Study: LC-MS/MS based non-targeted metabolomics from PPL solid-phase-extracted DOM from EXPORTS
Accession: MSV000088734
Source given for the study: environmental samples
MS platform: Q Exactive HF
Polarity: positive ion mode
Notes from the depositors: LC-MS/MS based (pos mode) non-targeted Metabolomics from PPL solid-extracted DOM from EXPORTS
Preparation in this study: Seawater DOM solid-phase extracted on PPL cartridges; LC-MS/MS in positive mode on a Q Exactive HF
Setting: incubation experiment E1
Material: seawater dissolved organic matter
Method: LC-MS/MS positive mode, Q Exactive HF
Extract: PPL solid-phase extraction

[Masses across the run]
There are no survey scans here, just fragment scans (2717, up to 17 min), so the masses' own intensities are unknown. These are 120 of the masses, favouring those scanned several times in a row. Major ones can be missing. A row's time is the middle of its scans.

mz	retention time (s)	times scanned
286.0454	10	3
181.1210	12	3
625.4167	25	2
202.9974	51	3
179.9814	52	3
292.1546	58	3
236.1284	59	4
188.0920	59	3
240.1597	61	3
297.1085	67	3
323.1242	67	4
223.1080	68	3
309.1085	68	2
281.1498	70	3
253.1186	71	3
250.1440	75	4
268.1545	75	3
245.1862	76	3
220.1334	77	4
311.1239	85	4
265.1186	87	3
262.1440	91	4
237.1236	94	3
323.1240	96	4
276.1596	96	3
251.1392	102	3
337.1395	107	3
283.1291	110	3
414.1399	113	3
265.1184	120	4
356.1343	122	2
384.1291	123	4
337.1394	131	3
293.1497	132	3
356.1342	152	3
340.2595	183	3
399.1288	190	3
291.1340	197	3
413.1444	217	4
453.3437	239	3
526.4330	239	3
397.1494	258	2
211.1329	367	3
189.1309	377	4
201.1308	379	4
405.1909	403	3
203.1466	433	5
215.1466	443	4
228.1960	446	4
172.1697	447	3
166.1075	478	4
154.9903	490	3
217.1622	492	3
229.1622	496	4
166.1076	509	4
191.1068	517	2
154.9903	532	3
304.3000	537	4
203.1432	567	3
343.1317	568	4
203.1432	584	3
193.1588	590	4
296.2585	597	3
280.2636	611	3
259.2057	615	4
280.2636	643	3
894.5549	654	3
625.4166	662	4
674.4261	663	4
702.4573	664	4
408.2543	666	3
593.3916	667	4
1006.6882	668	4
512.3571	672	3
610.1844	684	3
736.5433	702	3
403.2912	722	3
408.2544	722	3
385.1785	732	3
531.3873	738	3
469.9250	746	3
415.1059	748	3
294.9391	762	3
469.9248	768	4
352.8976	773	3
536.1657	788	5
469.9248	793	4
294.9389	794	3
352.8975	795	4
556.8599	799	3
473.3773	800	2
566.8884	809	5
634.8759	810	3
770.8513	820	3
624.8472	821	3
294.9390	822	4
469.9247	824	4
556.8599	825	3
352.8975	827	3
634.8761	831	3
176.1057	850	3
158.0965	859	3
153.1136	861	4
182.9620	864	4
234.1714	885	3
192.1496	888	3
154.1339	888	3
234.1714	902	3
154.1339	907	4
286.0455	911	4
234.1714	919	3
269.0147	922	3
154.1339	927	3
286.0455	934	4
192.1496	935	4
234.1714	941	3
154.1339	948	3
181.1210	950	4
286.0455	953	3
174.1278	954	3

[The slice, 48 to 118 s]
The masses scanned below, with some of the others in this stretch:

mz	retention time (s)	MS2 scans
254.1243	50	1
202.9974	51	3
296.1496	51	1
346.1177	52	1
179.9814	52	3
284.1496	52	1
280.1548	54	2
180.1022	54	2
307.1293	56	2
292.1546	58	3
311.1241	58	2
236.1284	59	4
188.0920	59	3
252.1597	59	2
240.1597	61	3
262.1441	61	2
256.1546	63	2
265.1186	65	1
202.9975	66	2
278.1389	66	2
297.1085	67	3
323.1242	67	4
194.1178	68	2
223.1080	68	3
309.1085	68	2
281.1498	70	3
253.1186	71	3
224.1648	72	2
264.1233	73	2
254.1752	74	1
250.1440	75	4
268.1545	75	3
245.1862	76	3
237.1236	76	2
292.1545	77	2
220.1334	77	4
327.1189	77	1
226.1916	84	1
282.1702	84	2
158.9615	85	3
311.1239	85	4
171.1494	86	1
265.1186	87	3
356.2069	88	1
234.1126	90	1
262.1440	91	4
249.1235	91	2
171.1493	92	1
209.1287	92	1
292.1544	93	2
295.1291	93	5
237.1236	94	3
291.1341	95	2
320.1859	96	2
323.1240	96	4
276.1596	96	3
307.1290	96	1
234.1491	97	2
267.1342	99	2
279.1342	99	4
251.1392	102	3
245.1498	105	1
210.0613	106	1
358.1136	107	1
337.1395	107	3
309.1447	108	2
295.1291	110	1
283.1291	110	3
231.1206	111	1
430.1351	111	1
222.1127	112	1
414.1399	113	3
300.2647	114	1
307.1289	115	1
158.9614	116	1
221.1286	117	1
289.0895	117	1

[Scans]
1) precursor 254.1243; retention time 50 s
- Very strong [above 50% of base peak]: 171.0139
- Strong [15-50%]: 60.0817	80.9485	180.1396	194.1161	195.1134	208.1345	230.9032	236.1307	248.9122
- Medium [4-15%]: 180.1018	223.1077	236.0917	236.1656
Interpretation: Ion formula probably C9H20NO7+. This ion alone may not settle the call.

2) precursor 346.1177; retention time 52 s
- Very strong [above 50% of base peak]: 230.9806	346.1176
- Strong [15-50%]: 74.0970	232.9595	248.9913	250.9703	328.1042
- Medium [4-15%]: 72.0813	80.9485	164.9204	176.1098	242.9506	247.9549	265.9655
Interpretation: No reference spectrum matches. No formula scored well. Low-mass fragments fit 74.0970 C4H12N+, 72.0813 C4H10N+.

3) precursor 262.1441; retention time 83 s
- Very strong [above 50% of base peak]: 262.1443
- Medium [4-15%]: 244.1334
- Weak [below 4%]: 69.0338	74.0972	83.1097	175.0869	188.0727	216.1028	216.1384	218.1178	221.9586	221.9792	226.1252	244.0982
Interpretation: Ion formula probably C15H20NO3+.
Structure candidates for C15H19NO3 [M+H]+, most likely first:
- 0.09 Sterostrein N, CC1(C)CC2C(O)(C1)C(=O)c1cnccc1C2(C)O
- 0.04 CN1CCCc2ccc(C(=O)CCCC(=O)O)cc21
- 0.87 something else
Annotated peaks:
- m/z 262.1443 C15H20NO3+ precursor
- m/z 244.1334 C15H18NO2+ loss of H2O
- m/z 218.1178 C13H16NO2+ loss of C2H4O
- m/z 216.1384 C14H18NO+ loss of CH2O2
- m/z 216.1028 C13H14NO2+ loss of C2H6O
- m/z 74.0972 C4H12N+
- m/z 69.0338 C4H5O+

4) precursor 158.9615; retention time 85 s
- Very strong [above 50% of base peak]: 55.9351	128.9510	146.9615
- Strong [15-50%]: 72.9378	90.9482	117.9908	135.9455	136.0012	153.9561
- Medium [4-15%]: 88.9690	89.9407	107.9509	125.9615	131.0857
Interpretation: Reads as salt cluster ion.

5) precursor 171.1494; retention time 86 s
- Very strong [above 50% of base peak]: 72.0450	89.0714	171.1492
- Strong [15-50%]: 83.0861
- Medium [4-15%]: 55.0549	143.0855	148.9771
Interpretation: Likely formula C9H18N2O ([M+H]+, ion C9H19N2O+).
Structure candidates for C9H18N2O [M+H]+, most likely first:
- 0.14 3-Cyclohexyl-1,1-dimethylurea, CN(C)C(=O)NC1CCCCC1
- 0.86 something else
Annotated peaks:
- m/z 171.1492 C9H19N2O+ precursor
- m/z 89.0714 C3H9N2O+ loss of C6H10
- m/z 83.0861 C6H11+ loss of C3H8N2O
- m/z 72.0450 C3H6NO+ loss of C6H13N
- m/z 55.0549 C4H7+

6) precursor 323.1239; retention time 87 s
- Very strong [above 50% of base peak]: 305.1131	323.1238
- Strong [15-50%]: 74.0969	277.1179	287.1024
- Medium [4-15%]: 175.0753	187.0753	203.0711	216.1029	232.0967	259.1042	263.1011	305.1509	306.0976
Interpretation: Ion formula probably C15H19N2O6+.
Annotated peaks:
- m/z 323.1238 C15H19N2O6+ precursor
- m/z 306.0976 C15H16NO6+ loss of NH3
- m/z 232.0967 C13H14NO3+ loss of C2H5NO3
- m/z 216.1029 C13H14NO2+
- m/z 203.0711 C12H11O3+
- m/z 187.0753 C12H11O2+
- m/z 175.0753 C11H11O2+
- m/z 74.0969 C4H12N+

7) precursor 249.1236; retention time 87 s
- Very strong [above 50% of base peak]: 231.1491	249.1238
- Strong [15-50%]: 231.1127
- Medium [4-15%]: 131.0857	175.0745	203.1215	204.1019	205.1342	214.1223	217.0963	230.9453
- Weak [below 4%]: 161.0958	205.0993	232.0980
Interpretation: Ion formula probably C13H17N2O3+.

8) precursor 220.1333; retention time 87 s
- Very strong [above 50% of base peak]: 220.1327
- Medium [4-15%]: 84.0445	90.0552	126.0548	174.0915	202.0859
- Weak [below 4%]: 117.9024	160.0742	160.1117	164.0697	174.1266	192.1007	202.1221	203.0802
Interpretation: Composition C13H18NO2+; not identified further. A better scan would help confirm this.
Annotated peaks:
- m/z 220.1327 C13H18NO2+ precursor
- m/z 174.0915 C11H12NO+ loss of C2H6O
- m/z 160.1117 C11H14N+ loss of C2H4O2
- m/z 126.0548 C6H8NO2+ loss of C7H10
- m/z 90.0552 C3H8NO2+
- m/z 84.0445 C4H6NO+

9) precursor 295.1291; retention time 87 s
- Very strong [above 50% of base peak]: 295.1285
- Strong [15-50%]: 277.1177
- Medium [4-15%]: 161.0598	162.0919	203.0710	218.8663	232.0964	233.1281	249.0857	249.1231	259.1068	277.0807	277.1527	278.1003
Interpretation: Likely formula C14H18N2O5 ([M+H]+, ion C14H19N2O5+).

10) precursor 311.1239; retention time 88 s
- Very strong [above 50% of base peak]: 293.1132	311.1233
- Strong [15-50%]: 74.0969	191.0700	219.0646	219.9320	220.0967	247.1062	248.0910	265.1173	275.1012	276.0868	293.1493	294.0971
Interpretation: Likely formula C14H18N2O6 ([M+H]+, ion C14H19N2O6+).

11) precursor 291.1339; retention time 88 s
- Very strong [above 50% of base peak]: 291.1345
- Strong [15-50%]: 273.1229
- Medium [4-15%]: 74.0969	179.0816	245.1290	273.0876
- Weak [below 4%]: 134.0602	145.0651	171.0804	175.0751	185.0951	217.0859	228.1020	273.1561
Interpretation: Likely formula C15H18N2O4 ([M+H]+, ion C15H19N2O4+).
Structure candidates for C15H18N2O4 [M+H]+, most likely first:
- 0.40 bis(prop-2-enyl) 4,4-dicyanoheptanedioate, C=CCOC(=O)CCC(C#N)(C#N)CCC(=O)OCC=C
- 0.07 3-[7-(2,5-dioxopyrrol-3-yl)heptyl]pyrrole-2,5-dione, O=C1C=C(CCCCCCCC2=CC(=O)NC2=O)C(=O)N1
- 0.05 CC1CC2OC(=O)C3(CCN=N3)C2CC2(C)OC(=O)C=C12 (in silico)
- 0.48 something else
Annotated peaks:
- m/z 291.1345 C15H19N2O4+ precursor
- m/z 245.1290 C14H17N2O2+ loss of CH2O2
- m/z 228.1020 C14H14NO2+ loss of CH5NO2
- m/z 217.0859 C13H13O3+ loss of C2H6N2O
- m/z 179.0816 C9H11N2O2+
- m/z 175.0751 C11H11O2+
- m/z 171.0804 C12H11O+
- m/z 145.0651 C10H9O+
- m/z 134.0602 C8H8NO+
- m/z 74.0969 C4H12N+

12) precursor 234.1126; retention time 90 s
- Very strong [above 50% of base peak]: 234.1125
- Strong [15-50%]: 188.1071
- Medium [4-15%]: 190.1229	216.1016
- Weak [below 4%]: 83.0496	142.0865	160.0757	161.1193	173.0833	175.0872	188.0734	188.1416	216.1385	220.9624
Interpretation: Composition C13H16NO3+; not identified further. A better scan would help confirm this.
Annotated peaks:
- m/z 234.1125 C13H16NO3+ precursor
- m/z 190.1229 C12H16NO+ loss of CO2
- m/z 188.1071 C12H14NO+ loss of CH2O2
- m/z 160.0757 C10H10NO+ loss of C3H6O2
- m/z 142.0865 C7H12NO2+ loss of C6H4O
- m/z 83.0496 C5H7O+

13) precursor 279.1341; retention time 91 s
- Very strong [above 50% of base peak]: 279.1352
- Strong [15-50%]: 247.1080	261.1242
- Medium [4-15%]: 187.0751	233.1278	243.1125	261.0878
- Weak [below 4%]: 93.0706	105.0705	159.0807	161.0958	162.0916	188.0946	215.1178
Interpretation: Ion formula probably C14H19N2O4+.
Annotated peaks:
- m/z 279.1352 C14H19N2O4+ precursor
- m/z 261.1242 C14H17N2O3+ loss of H2O
- m/z 247.1080 C13H15N2O3+ loss of CH4O
- m/z 215.1178 C13H15N2O+ loss of CH2O2 + H2O
- m/z 188.0946 C11H12N2O+•
- m/z 187.0751 C12H11O2+ loss of C2H8N2O2
- m/z 162.0916 C10H12NO+
- m/z 161.0958 C11H13O+
- m/z 159.0807 C11H11O+
- m/z 105.0705 C8H9+
- m/z 93.0706 C7H9+

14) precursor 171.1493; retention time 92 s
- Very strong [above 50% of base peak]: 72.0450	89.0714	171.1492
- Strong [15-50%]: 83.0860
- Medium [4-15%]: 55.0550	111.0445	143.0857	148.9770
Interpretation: Likely formula C9H18N2O ([M+H]+, ion C9H19N2O+).
Structure candidates for C9H18N2O [M+H]+, most likely first:
- 0.14 3-Cyclohexyl-1,1-dimethylurea, CN(C)C(=O)NC1CCCCC1
- 0.86 something else
Annotated peaks:
- m/z 171.1492 C9H19N2O+ precursor
- m/z 89.0714 C3H9N2O+ loss of C6H10
- m/z 83.0860 C6H11+ loss of C3H8N2O
- m/z 72.0450 C3H6NO+ loss of C6H13N
- m/z 55.0550 C4H7+

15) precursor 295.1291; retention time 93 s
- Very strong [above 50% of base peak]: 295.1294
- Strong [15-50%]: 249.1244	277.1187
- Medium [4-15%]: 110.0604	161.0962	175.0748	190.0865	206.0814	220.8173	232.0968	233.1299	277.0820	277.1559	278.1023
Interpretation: Likely formula C14H18N2O5 ([M+H]+, ion C14H19N2O5+).
Annotated peaks:
- m/z 295.1294 C14H19N2O5+ precursor
- m/z 278.1023 C14H16NO5+ loss of NH3
- m/z 277.1187 C14H17N2O4+ loss of H2O
- m/z 249.1244 C13H17N2O3+ loss of CH2O2
- m/z 233.1299 C13H17N2O2+ loss of CH2O3
- m/z 232.0968 C13H14NO3+ loss of CH5NO2
- m/z 206.0814 C11H12NO3+ loss of C3H7NO2
- m/z 190.0865 C11H12NO2+
- m/z 161.0962 C11H13O+
- m/z 110.0604 C6H8NO+

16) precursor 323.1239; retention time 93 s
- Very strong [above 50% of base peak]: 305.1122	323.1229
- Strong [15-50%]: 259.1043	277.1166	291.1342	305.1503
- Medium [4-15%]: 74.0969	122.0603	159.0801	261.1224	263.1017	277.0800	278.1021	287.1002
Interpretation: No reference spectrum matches. No formula scored well. Low-mass fragments fit 122.0603 C7H8NO+, 74.0969 C4H12N+.

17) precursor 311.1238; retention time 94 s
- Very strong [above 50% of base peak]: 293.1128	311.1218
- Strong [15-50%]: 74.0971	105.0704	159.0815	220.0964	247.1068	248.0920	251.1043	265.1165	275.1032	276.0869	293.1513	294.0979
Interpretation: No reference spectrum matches. No formula scored well. Mass differences fit NH3 to 294.0979, H2O + NH3 to 276.0869, 2 H2O to 275.1032, C2H4O2 to 251.1043. Low-mass fragments fit 105.0704 C8H9+, 74.0971 C4H12N+.

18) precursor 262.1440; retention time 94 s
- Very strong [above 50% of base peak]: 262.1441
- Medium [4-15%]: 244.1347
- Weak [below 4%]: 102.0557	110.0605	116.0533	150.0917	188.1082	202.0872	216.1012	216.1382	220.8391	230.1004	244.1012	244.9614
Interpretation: Likely formula C15H19NO3 ([M+H]+, ion C15H20NO3+).
Annotated peaks:
- m/z 262.1441 C15H20NO3+ precursor
- m/z 244.1347 C15H18NO2+ loss of H2O
- m/z 216.1382 C14H18NO+ loss of CH2O2
- m/z 202.0872 C12H12NO2+ loss of C3H8O
- m/z 188.1082 C12H14NO+ loss of C3H6O2
- m/z 150.0917 C9H12NO+
- m/z 110.0605 C6H8NO+
- m/z 102.0557 C4H8NO2+

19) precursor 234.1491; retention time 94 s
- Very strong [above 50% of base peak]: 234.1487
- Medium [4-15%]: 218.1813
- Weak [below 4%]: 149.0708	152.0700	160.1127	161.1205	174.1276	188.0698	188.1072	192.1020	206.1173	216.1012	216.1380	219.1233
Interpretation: Composition C14H20NO2+; not identified further.

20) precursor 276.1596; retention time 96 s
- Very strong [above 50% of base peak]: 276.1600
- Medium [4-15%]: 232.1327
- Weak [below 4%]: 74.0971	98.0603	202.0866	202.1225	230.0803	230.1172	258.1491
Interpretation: Composition C16H22NO3+; not identified further.
Annotated peaks:
- m/z 276.1600 C16H22NO3+ precursor
- m/z 258.1491 C16H20NO2+ loss of H2O
- m/z 202.1225 C13H16NO+ loss of C3H6O2
- m/z 202.0866 C12H12NO2+ loss of C4H10O
- m/z 98.0603 C5H8NO+
- m/z 74.0971 C4H12N+

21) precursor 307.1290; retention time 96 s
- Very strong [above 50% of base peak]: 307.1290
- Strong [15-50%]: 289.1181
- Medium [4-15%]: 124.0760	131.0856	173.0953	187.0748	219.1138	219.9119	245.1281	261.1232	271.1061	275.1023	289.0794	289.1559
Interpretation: Likely formula C15H18N2O5 ([M+H]+, ion C15H19N2O5+).

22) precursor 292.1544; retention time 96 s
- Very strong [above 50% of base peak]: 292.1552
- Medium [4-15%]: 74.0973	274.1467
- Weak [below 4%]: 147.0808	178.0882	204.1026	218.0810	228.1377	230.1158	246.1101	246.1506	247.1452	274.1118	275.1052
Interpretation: Ion formula probably C16H22NO4+.

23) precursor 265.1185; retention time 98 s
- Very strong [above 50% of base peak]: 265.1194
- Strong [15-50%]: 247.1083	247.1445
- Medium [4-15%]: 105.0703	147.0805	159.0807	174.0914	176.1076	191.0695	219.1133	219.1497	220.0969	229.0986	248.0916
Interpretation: Composition C13H17N2O4+; not identified further.
Annotated peaks:
- m/z 265.1194 C13H17N2O4+ precursor
- m/z 247.1083 C13H15N2O3+ loss of H2O
- m/z 229.0986 C13H13N2O2+ loss of 2 H2O
- m/z 220.0969 C12H14NO3+ loss of CH3NO
- m/z 219.1133 C12H15N2O2+ loss of CH2O2
- m/z 176.1076 C11H14NO+ loss of C2H3NO3
- m/z 174.0914 C11H12NO+ loss of C2H5NO3
- m/z 159.0807 C11H11O+
- m/z 147.0805 C10H11O+
- m/z 105.0703 C8H9+

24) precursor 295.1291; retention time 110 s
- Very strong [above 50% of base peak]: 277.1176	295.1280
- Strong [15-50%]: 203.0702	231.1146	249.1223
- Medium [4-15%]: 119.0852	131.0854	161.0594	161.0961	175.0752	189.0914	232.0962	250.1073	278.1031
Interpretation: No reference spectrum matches. No formula scored well. Mass differences fit NH3 to 278.1031, CH3NO to 250.1073, CH2O2 + H2O to 231.1146.

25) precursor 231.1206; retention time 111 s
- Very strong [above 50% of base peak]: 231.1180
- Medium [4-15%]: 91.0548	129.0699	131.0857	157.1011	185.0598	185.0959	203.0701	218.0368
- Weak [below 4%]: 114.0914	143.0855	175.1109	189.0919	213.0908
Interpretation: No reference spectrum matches. No formula scored well. Low-mass fragments fit 131.0857 C10H11+, 129.0699 C10H9+, 114.0914 C6H12NO+, 91.0548 C7H7+.

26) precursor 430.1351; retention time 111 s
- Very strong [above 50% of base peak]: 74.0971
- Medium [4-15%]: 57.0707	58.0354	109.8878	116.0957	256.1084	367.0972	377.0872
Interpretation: Ion formula probably C22H25ClN3O2S+. A better scan would help confirm this.
Annotated peaks:
- m/z 256.1084 C14H14N3O2+
- m/z 74.0971 C4H12N+
- m/z 57.0707 C4H9+

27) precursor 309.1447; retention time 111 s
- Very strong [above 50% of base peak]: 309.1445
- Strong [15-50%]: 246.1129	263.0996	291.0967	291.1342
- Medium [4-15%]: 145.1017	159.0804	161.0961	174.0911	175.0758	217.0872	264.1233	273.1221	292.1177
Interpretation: Ion formula probably C15H21N2O5+. A better scan would help confirm this.
Structure candidates for C15H17NO5 [M+NH4]+, most likely first:
- 0.12 CCC1C(=O)OCc2c1cc1n(c2=O)CCC12OCCO2
- 0.88 something else
Annotated peaks:
- m/z 309.1445 C15H21N2O5+ precursor
- m/z 291.1342 C15H19N2O4+ loss of H2O
- m/z 264.1233 C14H18NO4+ loss of CH3NO
- m/z 246.1129 C14H16NO3+ loss of CH5NO2
- m/z 217.0872 C13H13O3+ loss of C2H8N2O2
- m/z 175.0758 C11H11O2+
- m/z 174.0911 C11H12NO+
- m/z 161.0961 C11H13O+
- m/z 159.0804 C11H11O+
- m/z 145.1017 C11H13+

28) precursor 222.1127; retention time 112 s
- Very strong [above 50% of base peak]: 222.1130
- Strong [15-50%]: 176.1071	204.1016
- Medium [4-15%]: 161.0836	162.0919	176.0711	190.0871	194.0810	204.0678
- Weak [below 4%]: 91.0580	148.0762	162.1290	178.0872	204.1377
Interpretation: Likely formula C12H15NO3 ([M+H]+, ion C12H16NO3+).
Annotated peaks:
- m/z 222.1130 C12H16NO3+ precursor
- m/z 204.1016 C12H14NO2+ loss of H2O
- m/z 194.0810 C10H12NO3+ loss of C2H4
- m/z 190.0871 C11H12NO2+ loss of CH4O
- m/z 178.0872 C10H12NO2+ loss of C2H4O
- m/z 176.1071 C11H14NO+ loss of CH2O2
- m/z 176.0711 C10H10NO2+ loss of C2H6O
- m/z 162.0919 C10H12NO+ loss of C2H4O2
- m/z 161.0836 C10H11NO+•
- m/z 148.0762 C9H10NO+ loss of C3H6O2

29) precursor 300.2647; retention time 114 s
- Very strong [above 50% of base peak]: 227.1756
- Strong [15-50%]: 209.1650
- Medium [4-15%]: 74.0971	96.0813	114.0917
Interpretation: Ion formula probably C16H34N3O2+.
Annotated peaks:
- m/z 227.1756 C12H23N2O2+ loss of C4H11N
- m/z 114.0917 C6H12NO+
- m/z 96.0813 C6H10N+
- m/z 74.0971 C4H12N+

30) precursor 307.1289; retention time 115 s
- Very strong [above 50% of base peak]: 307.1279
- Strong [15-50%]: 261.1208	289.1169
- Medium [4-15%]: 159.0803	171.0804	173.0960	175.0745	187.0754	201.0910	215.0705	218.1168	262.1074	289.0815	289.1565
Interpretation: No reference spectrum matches. No formula scored well. Mass differences fit CH3NO to 262.1074.

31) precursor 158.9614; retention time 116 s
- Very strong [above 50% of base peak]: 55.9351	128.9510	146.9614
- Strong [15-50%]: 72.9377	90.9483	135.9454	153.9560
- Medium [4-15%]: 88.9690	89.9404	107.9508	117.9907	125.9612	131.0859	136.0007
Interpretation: Reads as salt cluster ion.

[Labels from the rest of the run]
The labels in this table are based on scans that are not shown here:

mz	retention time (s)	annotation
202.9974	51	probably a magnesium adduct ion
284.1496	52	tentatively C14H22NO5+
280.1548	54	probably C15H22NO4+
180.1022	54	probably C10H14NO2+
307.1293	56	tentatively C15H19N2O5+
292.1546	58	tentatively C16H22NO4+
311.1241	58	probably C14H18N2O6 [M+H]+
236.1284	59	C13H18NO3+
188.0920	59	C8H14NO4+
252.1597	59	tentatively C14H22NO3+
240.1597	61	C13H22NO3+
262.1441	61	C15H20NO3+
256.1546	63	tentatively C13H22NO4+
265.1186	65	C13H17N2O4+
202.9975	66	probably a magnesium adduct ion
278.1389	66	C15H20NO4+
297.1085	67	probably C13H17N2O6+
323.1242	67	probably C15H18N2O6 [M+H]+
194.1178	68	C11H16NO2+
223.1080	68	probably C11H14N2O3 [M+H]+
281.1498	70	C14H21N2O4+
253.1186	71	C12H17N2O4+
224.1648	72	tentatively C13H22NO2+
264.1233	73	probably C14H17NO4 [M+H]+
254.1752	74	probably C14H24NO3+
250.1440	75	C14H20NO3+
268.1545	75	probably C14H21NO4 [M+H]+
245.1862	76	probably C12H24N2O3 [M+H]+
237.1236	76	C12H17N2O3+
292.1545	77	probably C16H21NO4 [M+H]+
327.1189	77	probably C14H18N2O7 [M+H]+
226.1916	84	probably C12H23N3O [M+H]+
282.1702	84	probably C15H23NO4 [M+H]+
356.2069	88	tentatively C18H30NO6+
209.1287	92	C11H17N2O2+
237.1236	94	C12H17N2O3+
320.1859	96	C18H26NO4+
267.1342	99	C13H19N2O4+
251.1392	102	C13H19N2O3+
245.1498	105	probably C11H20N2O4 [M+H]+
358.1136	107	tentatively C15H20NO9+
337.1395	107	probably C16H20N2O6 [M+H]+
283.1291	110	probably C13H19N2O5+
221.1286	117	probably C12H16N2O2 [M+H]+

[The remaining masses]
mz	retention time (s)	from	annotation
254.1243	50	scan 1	tentatively C9H20NO7+
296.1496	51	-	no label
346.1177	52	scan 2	no label
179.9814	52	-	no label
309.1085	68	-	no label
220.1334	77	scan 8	probably C13H18NO2+
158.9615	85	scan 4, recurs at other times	probably a salt cluster ion (perhaps background, or a peak's tail)
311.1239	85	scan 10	probably C14H18N2O6 [M+H]+
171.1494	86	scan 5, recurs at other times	probably C9H18N2O [M+H]+ (perhaps background, or a peak's tail)
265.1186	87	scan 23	C13H17N2O4+
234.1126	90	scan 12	probably C13H16NO3+
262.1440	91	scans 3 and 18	probably C15H19NO3 [M+H]+
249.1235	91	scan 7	tentatively C13H17N2O3+
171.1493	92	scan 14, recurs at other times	probably C9H18N2O [M+H]+ (perhaps background, or a peak's tail)
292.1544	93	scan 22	tentatively C16H22NO4+
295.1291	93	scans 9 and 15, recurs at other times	probably C14H18N2O5 [M+H]+ (perhaps background, or a peak's tail)
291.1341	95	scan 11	probably C15H18N2O4 [M+H]+
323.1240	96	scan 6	tentatively C15H19N2O6+
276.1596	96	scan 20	C16H22NO3+
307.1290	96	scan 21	probably C15H18N2O5 [M+H]+
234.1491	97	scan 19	probably C14H20NO2+
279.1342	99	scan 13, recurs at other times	tentatively C14H19N2O4+ (perhaps background, or a peak's tail)
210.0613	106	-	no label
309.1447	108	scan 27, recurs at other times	tentatively C15H21N2O5+ (perhaps background, or a peak's tail)
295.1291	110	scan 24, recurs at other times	no label (perhaps background, or a peak's tail)
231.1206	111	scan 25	no label
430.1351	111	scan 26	tentatively C22H25ClN3O2S+
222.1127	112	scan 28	probably C12H15NO3 [M+H]+
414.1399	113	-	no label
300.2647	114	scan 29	tentatively C16H34N3O2+
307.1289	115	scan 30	no label
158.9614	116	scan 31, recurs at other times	probably a salt cluster ion (perhaps background, or a peak's tail)
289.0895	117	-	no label